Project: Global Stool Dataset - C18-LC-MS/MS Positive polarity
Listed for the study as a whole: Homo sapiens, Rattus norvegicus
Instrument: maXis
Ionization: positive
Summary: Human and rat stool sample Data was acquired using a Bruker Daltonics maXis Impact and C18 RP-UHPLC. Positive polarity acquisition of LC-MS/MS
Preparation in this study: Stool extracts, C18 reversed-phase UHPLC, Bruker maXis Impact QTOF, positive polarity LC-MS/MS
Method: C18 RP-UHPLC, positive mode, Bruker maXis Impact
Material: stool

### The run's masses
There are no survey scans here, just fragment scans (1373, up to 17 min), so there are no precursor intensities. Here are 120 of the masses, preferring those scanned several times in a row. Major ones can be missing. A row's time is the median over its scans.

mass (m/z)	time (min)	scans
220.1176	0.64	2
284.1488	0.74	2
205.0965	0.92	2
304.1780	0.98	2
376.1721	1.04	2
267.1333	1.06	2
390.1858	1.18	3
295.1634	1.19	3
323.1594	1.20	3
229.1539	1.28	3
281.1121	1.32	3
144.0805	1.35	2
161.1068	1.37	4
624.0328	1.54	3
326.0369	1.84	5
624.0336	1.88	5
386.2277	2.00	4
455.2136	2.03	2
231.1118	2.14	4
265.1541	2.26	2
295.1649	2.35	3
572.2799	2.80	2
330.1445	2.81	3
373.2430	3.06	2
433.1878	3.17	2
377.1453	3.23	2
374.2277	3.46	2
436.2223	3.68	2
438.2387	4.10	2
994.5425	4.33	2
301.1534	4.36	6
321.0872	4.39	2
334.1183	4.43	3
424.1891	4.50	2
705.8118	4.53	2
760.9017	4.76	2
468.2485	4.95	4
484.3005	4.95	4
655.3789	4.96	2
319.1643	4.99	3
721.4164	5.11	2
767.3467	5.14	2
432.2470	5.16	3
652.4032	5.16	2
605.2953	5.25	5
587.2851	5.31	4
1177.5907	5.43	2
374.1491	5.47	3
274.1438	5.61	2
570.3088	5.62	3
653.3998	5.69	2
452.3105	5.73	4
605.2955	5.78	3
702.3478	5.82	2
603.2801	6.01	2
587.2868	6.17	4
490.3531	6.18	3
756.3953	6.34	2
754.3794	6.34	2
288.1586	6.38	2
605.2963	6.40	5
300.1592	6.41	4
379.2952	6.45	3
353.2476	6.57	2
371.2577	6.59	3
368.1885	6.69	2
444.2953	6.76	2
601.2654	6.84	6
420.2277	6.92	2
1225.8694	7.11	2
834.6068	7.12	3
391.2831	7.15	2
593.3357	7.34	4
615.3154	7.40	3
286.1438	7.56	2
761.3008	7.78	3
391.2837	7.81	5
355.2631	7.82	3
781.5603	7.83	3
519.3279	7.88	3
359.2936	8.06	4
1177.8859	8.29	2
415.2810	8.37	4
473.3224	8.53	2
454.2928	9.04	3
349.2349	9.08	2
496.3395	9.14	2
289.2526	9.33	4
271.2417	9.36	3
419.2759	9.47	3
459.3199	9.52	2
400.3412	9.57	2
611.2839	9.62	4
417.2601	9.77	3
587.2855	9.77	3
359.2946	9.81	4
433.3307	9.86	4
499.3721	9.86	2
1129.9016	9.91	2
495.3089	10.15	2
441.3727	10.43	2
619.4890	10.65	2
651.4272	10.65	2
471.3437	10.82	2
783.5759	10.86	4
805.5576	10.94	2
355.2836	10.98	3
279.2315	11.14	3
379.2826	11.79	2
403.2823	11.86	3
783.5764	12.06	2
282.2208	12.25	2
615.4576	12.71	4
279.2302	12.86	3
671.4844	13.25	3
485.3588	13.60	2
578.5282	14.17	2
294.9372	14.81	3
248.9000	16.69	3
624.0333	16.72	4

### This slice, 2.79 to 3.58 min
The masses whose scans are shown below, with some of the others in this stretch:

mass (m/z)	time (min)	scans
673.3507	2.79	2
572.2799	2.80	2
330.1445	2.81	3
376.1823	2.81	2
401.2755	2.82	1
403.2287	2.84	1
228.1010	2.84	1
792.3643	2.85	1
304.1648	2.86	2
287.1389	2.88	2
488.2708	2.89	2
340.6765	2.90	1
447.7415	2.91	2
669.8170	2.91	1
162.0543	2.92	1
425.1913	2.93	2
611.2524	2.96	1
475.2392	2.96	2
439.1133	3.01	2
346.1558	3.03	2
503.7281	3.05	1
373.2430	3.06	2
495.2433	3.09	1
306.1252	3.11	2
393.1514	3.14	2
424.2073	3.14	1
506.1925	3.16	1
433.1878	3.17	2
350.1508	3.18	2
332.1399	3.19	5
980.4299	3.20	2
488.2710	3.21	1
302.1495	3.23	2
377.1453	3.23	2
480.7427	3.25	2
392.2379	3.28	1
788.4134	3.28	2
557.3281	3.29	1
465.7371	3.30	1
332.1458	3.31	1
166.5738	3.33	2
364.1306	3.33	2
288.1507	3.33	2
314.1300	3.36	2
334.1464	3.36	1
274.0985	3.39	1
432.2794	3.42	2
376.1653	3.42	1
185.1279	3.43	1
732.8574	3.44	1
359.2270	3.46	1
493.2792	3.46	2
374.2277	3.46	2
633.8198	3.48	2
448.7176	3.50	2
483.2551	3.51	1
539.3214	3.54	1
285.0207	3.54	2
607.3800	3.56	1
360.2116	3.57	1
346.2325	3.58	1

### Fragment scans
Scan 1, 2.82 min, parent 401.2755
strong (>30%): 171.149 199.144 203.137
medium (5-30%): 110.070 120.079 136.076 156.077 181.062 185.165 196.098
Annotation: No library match. No confident formula. By mass alone: 171.149 C9H19N2O+, 136.076 C8H10NO+. Commonly read as 136.076 (tyrosine immonium), though other structures fit.

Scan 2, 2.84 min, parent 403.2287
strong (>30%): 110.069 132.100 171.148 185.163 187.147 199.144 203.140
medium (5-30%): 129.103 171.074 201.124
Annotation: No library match. No confident formula.

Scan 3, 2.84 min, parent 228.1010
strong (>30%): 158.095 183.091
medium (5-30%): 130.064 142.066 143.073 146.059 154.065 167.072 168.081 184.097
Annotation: Ion formula probably C14H14NO2+. Some main peaks are unassigned, so the spectrum may be mixed.

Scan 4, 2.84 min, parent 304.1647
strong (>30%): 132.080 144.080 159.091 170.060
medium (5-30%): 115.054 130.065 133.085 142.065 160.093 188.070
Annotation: Tentatively tryptophylvaline, CC(C)C(NC(=O)C(N)Cc1c[nH]c2ccccc12)C(=O)O or a related isomer (C16H21N3O3, [M+H]+). Confidence 0.69. Likely class: Carboxylic acids and derivatives.
Fragment ions: 115.054 C9H7+ loss of C7H15N3O3; 130.065 C9H8N+ loss of C7H14N2O3; 132.080 C9H10N+ loss of C7H12N2O3; 142.065 C10H8N+ loss of C6H14N2O3; 144.080 C10H10N+ loss of C6H12N2O3; 159.091 C10H11N2+ loss of C6H11NO3; 170.060 C11H8NO+ loss of C5H14N2O2; 188.070 C11H10NO2+ loss of C5H12N2O

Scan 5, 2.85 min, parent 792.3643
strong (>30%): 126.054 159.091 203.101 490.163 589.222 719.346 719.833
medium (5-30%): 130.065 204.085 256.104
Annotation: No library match. No confident formula. By mass alone: 159.091 C10H11N2+, 130.065 C9H8N+. Commonly read as 159.091 (tryptophan immonium), 130.065 (indole methylene), though other structures fit.

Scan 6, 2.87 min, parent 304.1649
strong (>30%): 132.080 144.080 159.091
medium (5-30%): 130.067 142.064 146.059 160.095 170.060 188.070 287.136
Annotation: Likely tryptophylvaline, CC(C)C(NC(=O)C(N)Cc1c[nH]c2ccccc12)C(=O)O or a close isomer (C16H21N3O3, [M+H]+). Confidence 0.70. Likely class: Carboxylic acids and derivatives.
Fragment ions: 132.080 C9H10N+ loss of C7H12N2O3; 142.064 C10H8N+ loss of C6H14N2O3; 144.080 C10H10N+ loss of C6H12N2O3; 146.059 C9H8NO+ loss of C7H14N2O2; 159.091 C10H11N2+ loss of C6H11NO3; 170.060 C11H8NO+ loss of C5H14N2O2; 188.070 C11H10NO2+ loss of C5H12N2O

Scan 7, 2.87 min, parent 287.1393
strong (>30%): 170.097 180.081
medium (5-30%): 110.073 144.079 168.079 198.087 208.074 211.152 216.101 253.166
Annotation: Comes out with scan 6, and the two masses fit one molecule, C16H21N3O3, as [M+H]+ there and [M+H-NH3]+ here. So this ion is probably C16H19N2O3+.

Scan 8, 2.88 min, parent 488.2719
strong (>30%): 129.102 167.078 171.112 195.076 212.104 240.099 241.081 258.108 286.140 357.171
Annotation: Likely formula C21H37N5O8 ([M+H]+, ion C21H38N5O8+). A better scan would help confirm this. Confidence 0.79.
Fragment ions: 129.102 C6H13N2O+; 171.112 C8H15N2O2+; 195.076 C9H11N2O3+; 241.081 C10H13N2O5+; 258.108 C10H16N3O5+

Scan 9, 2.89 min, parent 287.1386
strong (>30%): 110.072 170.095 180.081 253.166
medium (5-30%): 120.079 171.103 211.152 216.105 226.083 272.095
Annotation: Appears at about the same time as scan 6, and the two masses fit one molecule, C16H21N3O3, as [M+H]+ there and [M+H-NH3]+ here. So this ion is probably C16H19N2O3+.

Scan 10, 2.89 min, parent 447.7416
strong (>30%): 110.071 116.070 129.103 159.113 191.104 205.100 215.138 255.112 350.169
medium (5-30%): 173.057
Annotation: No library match. No confident formula. By mass alone: 116.070 C5H10NO2+, 110.071 C5H8N3+. Commonly read as 110.071 (histidine immonium), though other structures fit.

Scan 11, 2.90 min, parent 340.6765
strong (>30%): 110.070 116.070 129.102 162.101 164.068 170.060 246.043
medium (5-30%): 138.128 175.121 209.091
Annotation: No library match. No confident formula. By mass alone: 138.128 C9H16N+, 116.070 C5H10NO2+, 110.070 C5H8N3+. Commonly read as 110.070 (histidine immonium), though other structures fit.

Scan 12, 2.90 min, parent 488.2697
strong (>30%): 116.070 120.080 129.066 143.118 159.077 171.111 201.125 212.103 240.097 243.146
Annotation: Ion formula probably C21H38N5O8+. A better scan would help confirm this. Confidence 0.65.
Fragment ions: 116.070 C5H10NO2+; 120.080 C8H10N+; 129.066 C5H9N2O2+; 143.118 C7H15N2O+; 171.111 C8H15N2O2+; 201.125 C12H15N3+•; 212.103 C11H16O4+•; 240.097 C10H14N3O4+

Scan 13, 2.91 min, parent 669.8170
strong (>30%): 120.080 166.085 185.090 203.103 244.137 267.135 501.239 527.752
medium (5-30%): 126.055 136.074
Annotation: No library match. No confident formula. By mass alone: 126.055 C6H8NO2+, 120.080 C8H10N+. Commonly read as 120.080 (phenylalanine immonium), though other structures fit.

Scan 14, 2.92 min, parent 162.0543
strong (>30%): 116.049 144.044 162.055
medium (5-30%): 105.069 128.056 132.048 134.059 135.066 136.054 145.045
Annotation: Likely formula C9H7NO2 ([M+H]+, ion C9H8NO2+). Confidence 0.90.
Ranked candidates for C9H7NO2 [M+H]+: 13% 2,8-Quinolinediol, O=c1ccc2cccc(O)c2[nH]1; 6% quinoline-2,6-diol, Oc1ccc2nc(O)ccc2c1; 81% something else
Fragment ions: 116.049 C8H6N+ loss of CH2O2; 134.059 C8H8NO+ loss of CO; 144.044 C9H6NO+ loss of H2O; 162.055 C9H8NO2+ (precursor)

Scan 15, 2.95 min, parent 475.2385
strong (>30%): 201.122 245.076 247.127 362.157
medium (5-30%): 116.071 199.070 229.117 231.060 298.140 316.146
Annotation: Ion formula probably C20H35N4O9+. A better scan would help confirm this. Confidence 0.74.
Fragment ions: 116.071 C5H10NO2+; 199.070 C8H11N2O4+; 201.122 C9H17N2O3+; 229.117 C10H17N2O4+; 231.060 C8H11N2O6+; 245.076 C9H13N2O6+; 247.127 C10H19N2O5+

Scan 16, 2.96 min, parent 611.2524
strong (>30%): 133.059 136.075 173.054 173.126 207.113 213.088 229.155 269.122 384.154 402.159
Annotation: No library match. No confident formula. By mass alone: 173.054 C6H9N2O4+.

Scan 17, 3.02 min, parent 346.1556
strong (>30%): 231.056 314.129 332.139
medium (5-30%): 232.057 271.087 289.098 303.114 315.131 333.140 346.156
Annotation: Tentatively COC(=O)c1cn(C2CC2)c2cc(N3CCNCC3)c(F)cc2c1=O (C18H20FN3O3, [M+H]+). Confidence 0.59.
Ranked candidates for C18H20FN3O3 [M+H]+: 59% COC(=O)c1cn(C2CC2)c2cc(N3CCNCC3)c(F)cc2c1=O; 41% something else
Fragment ions: 231.056 C12H8FN2O2+ loss of C6H13NO; 271.087 C15H12FN2O2+ loss of C3H9NO; 289.098 C15H14FN2O3+ loss of C3H7N; 303.114 C16H16FN2O3+ loss of C2H5N; 314.129 C17H17FN3O2+ loss of CH4O; 332.139 C17H19FN3O3+ loss of CH2; 346.156 C18H21FN3O3+ (precursor)

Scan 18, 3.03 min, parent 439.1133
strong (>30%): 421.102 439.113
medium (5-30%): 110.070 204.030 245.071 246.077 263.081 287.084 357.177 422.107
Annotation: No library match. No confident formula. Neutral losses: H2O to 421.102, C6H8O6 to 263.081. By mass alone: 110.070 C5H8N3+.

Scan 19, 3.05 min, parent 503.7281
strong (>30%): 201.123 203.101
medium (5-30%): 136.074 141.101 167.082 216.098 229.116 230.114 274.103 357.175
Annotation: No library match. No confident formula.

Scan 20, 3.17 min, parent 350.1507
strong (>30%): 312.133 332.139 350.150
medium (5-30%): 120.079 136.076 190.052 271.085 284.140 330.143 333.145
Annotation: Ion formula probably C17H21FN3O4+. Confidence 0.75.
Fragment ions: 284.140 C13H19FN3O3+ loss of C4H2O; 330.143 C17H20N3O4+ loss of HF; 332.139 C17H19FN3O3+ loss of H2O; 350.150 C17H21FN3O4+ (precursor)

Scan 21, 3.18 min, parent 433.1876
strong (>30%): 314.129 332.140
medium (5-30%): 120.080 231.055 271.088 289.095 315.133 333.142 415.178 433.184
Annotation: Likely formula C21H25FN4O5 ([M+H]+, ion C21H26FN4O5+). Confidence 0.90. Likely class: Quinolines and derivatives.
Ranked candidates for C21H25FN4O5 [M+H]+: 18% CC(O)C(NC(=O)c1cn(C2CC2)c2cc(N3CCNCC3)c(F)cc2c1=O)C(=O)O (in silico); 82% something else
Fragment ions: 120.080 C8H10N+; 271.088 C15H12FN2O2+ loss of C6H14N2O3; 289.095 C18H13N2O2+; 415.178 C21H24FN4O4+ loss of H2O; 433.184 C21H26FN4O5+ (precursor)

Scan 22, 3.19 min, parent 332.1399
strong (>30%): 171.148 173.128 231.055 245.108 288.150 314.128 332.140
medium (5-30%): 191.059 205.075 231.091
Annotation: Likely formula C17H18FN3O3 ([M+H]+, ion C17H19FN3O3+). Confidence 0.99.
Fragment ions: 205.075 C14H9N2+; 231.055 C12H8FN2O2+ loss of C5H11NO; 231.091 C16H11N2+; 288.150 C16H19FN3O+ loss of CO2; 314.128 C17H17FN3O2+ loss of H2O; 332.140 C17H19FN3O3+ (precursor)

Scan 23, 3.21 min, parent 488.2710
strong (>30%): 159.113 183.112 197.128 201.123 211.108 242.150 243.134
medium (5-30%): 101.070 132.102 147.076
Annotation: Likely formula C21H37N5O8 ([M+H]+, ion C21H38N5O8+). Confidence 0.97.
Fragment ions: 101.070 C4H9N2O+; 132.102 C6H14NO2+; 147.076 C5H11N2O3+; 159.113 C7H15N2O2+; 183.112 C9H15N2O2+; 197.128 C10H17N2O2+; 201.123 C9H17N2O3+; 211.108 C10H15N2O3+; 242.150 C11H20N3O3+; 243.134 C11H19N2O4+

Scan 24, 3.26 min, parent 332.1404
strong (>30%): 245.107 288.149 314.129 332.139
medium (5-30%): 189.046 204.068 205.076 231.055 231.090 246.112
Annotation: Likely formula C17H18FN3O3 ([M+H]+, ion C17H19FN3O3+). Confidence 0.98. Likely class: Quinolines and derivatives.
Fragment ions: 189.046 C10H6FN2O+ loss of C7H13NO2; 231.055 C12H8FN2O2+ loss of C5H11NO; 231.090 C16H11N2+; 288.149 C16H19FN3O+ loss of CO2; 314.129 C17H17FN3O2+ loss of H2O; 332.139 C17H19FN3O3+ (precursor)

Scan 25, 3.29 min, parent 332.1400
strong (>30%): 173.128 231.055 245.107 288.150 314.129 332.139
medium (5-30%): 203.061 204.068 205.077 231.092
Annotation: Likely formula C17H18FN3O3 ([M+H]+, ion C17H19FN3O3+). Confidence 0.98. Likely class: Quinolines and derivatives.
Fragment ions: 205.077 C11H10FN2O+ loss of C6H9NO2; 231.055 C12H8FN2O2+ loss of C5H11NO; 288.150 C16H19FN3O+ loss of CO2; 314.129 C17H17FN3O2+ loss of H2O; 332.139 C17H19FN3O3+ (precursor)

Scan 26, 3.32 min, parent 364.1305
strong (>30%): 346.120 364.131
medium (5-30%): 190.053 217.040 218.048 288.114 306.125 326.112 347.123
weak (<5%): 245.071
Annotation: Likely formula C17H18FN3O5 ([M+H]+, ion C17H19FN3O5+). Confidence 0.98. Likely class: Quinolines and derivatives.
Fragment ions: 190.053 C10H7FN2O+•; 288.114 C15H15FN3O2+ loss of C2H4O3; 306.125 C15H17FN3O3+ loss of C2H2O2; 346.120 C17H17FN3O4+ loss of H2O; 364.131 C17H19FN3O5+ (precursor)

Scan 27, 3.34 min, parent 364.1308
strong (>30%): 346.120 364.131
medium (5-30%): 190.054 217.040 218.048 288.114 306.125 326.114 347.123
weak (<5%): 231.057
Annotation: Likely formula C17H18FN3O5 ([M+H]+, ion C17H19FN3O5+). Confidence 0.98. Likely class: Quinolines and derivatives.
Fragment ions: 217.040 C11H6FN2O2+ loss of C6H13NO3; 218.048 C11H7FN2O2+•; 288.114 C15H15FN3O2+ loss of C2H4O3; 306.125 C15H17FN3O3+ loss of C2H2O2; 346.120 C17H17FN3O4+ loss of H2O; 364.131 C17H19FN3O5+ (precursor)

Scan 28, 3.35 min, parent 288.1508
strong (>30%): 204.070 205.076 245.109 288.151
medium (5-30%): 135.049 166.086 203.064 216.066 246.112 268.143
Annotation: Likely 1-cyclopropyl-6-fluoro-7-piperazin-1-ylquinolin-4-one, O=c1ccn(C2CC2)c2cc(N3CCNCC3)c(F)cc12 (C16H18FN3O, [M+H]+). Confidence 0.70. Likely class: Quinolines and derivatives.
Ranked candidates for C16H18FN3O [M+H]+: 70% 1-cyclopropyl-6-fluoro-7-piperazin-1-ylquinolin-4-one, O=c1ccn(C2CC2)c2cc(N3CCNCC3)c(F)cc12; 30% something else
Fragment ions: 204.070 C11H9FN2O+•; 205.076 C11H10FN2O+ loss of C5H9N; 245.109 C14H14FN2O+ loss of C2H5N; 268.143 C16H18N3O+ loss of HF; 288.151 C16H19FN3O+ (precursor)

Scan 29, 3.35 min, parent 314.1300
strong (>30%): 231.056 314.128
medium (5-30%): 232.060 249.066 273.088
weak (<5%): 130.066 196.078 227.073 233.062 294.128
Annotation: Ion formula probably C17H17FN3O2+. This ion alone may not settle the call. Confidence 0.80.
Fragment ions: 231.056 C12H8FN2O2+ loss of C5H9N; 314.128 C17H17FN3O2+ (precursor)

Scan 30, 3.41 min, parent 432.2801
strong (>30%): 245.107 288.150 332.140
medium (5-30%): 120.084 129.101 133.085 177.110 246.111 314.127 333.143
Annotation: Ion formula C18H42NO10+; adduct and structure open. A better scan would help confirm this. Some main peaks are unassigned, so the spectrum may be mixed.

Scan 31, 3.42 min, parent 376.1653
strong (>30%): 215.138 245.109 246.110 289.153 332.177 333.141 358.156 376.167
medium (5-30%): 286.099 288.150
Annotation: Ion formula probably C19H23FN3O4+. Confidence 0.66. Likely class: Quinolines and derivatives.
Ranked candidates for C19H22FN3O4 [M+H]+: 36% Gatifloxacin, COc1c(N2CCNC(C)C2)c(F)cc2c(=O)c(C(=O)O)cn(C3CC3)c12; 64% something else
Fragment ions: 215.138 C10H19N2O3+ loss of C9H4FNO; 246.110 C14H16NO3+ loss of C5H7FN2O; 286.099 C17H15FO3+•; 288.150 C16H19FN3O+ loss of C3H4O3; 289.153 C16H21N2O3+ loss of C3H2FNO; 332.177 C18H23FN3O2+ loss of CO2; 358.156 C19H21FN3O3+ loss of H2O; 376.167 C19H23FN3O4+ (precursor)

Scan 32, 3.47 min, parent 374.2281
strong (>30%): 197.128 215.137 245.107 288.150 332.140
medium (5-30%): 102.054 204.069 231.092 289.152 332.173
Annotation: Ion formula probably C17H32N3O6+. A better scan would help confirm this.

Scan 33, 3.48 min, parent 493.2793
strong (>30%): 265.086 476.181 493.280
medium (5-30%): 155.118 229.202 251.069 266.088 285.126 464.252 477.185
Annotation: Ion formula C28H37N4O4+; adduct and structure open. A better scan would help confirm this. Confidence 0.91.
Fragment ions: 155.118 C8H15N2O+; 229.202 C11H25N4O+; 251.069 C16H11O3+; 265.086 C17H13O3+; 285.126 C21H17O+; 464.252 C27H34N3O4+ loss of CH3N; 493.280 C28H37N4O4+ (precursor)

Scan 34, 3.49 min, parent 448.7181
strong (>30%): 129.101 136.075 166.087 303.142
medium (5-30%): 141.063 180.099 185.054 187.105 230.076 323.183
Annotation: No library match. No confident formula. By mass alone: 166.087 C9H12NO2+.

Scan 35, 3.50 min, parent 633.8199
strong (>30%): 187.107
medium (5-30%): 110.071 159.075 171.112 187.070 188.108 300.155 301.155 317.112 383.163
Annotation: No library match. No confident formula. By mass alone: 171.112 C8H15N2O2+, 159.075 C6H11N2O3+, 110.071 C5H8N3+. Commonly read as 110.071 (histidine immonium), though other structures fit.

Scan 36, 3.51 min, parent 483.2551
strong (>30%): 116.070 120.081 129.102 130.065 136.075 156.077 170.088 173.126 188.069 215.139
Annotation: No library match. No confident formula. By mass alone: 130.065 C9H8N+, 129.102 C6H13N2O+, 120.081 C8H10N+, 116.070 C5H10NO2+. Commonly read as 130.065 (indole methylene), 120.081 (phenylalanine immonium), though other structures fit.

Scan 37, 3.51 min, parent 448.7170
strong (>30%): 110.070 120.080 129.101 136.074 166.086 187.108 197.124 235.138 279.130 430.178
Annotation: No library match. No confident formula. By mass alone: 120.080 C8H10N+, 110.070 C5H8N3+. Commonly read as 120.080 (phenylalanine immonium), 110.070 (histidine immonium), though other structures fit.

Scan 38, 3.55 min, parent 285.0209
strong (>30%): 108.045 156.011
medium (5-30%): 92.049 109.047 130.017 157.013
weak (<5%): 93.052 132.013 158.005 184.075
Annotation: C10H9ClN4O2S, seen as [M+H]+; assigned to Sulfachloropyridazine, Nc1ccc(S(=O)(=O)Nc2ccc(Cl)nn2)cc1. Confidence 0.90. Likely class: Benzene and substituted derivatives.
Ranked candidates for C10H9ClN4O2S [M+H]+: 90% Sulfachloropyridazine, Nc1ccc(S(=O)(=O)Nc2ccc(Cl)nn2)cc1; 4% Sulfaclozine, Nc1ccc(S(=O)(=O)Nc2cncc(Cl)n2)cc1; 6% something else
Fragment ions: 92.049 C6H6N+ from *c1ccc(N)cc1; 108.045 C6H6NO+ loss of C4H4ClN3OS; 130.017 C4H5ClN3+ from *Nc1ccc(Cl)nn1; 156.011 C6H6NO2S+ from *S(=O)(=O)c1ccc(N)cc1

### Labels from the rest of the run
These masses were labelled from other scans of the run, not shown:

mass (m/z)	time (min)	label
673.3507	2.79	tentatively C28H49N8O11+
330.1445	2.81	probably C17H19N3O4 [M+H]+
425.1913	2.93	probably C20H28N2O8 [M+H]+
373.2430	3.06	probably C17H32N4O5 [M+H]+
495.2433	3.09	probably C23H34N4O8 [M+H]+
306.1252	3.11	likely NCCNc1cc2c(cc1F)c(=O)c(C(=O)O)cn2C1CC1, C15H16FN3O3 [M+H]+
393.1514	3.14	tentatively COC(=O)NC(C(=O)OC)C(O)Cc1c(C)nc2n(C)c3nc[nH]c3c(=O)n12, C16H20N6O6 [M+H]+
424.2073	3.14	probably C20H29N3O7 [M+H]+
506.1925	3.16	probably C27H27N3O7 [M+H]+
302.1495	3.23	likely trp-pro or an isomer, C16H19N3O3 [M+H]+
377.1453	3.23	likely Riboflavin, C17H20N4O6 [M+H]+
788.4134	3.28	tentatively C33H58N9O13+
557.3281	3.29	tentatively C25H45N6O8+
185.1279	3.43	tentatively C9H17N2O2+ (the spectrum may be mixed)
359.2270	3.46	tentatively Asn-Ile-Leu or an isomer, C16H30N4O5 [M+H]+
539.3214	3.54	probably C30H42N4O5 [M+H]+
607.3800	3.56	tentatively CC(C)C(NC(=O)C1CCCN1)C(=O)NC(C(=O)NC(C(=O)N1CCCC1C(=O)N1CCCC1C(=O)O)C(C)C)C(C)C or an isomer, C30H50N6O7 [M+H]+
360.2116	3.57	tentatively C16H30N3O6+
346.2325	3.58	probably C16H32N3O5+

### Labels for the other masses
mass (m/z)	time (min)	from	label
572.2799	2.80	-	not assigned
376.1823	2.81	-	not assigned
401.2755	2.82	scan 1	not assigned
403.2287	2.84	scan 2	not assigned
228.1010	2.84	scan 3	tentatively C14H14NO2+ (the spectrum may be mixed)
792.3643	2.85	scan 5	not assigned
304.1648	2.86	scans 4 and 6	likely tryptophylvaline or an isomer, C16H21N3O3 [M+H]+
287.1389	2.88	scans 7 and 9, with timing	probably [M+H-NH3]+ of the molecule that gives 304.1648 (likely tryptophylvaline or an isomer)
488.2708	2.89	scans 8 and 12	probably C21H37N5O8 [M+H]+
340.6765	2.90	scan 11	not assigned
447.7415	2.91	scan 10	not assigned
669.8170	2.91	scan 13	not assigned
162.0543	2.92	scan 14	probably C9H7NO2 [M+H]+
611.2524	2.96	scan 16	not assigned
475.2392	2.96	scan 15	tentatively C20H35N4O9+
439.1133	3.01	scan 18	not assigned
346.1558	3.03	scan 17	tentatively COC(=O)c1cn(C2CC2)c2cc(N3CCNCC3)c(F)cc2c1=O, C18H20FN3O3 [M+H]+
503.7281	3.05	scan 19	not assigned
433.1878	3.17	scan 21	probably C21H25FN4O5 [M+H]+
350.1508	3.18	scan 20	tentatively C17H21FN3O4+
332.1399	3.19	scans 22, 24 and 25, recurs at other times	probably C17H18FN3O3 [M+H]+ (perhaps background, or a peak's tail)
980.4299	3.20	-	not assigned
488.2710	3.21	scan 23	probably C21H37N5O8 [M+H]+
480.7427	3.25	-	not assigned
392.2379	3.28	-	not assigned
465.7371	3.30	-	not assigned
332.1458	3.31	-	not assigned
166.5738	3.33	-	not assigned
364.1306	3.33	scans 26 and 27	probably C17H18FN3O5 [M+H]+
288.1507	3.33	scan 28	likely 1-cyclopropyl-6-fluoro-7-piperazin-1-ylquinolin-4-one, C16H18FN3O [M+H]+
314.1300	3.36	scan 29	tentatively C17H17FN3O2+
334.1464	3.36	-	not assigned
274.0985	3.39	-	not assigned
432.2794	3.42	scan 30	probably C18H42NO10+ (the spectrum may be mixed)
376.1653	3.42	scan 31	tentatively C19H23FN3O4+
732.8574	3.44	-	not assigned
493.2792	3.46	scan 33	probably C28H37N4O4+
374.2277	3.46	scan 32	tentatively C17H32N3O6+
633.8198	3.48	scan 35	not assigned
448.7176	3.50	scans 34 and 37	not assigned
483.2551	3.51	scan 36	not assigned
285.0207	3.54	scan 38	Sulfachloropyridazine, C10H9ClN4O2S [M+H]+, often an added standard

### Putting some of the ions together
- At 2.86 min, 2 masses probably come from one molecule, likely tryptophylvaline or an isomer (C16H21N3O3): 304.1648 [M+H]+ and 287.1389 [M+H-NH3]+.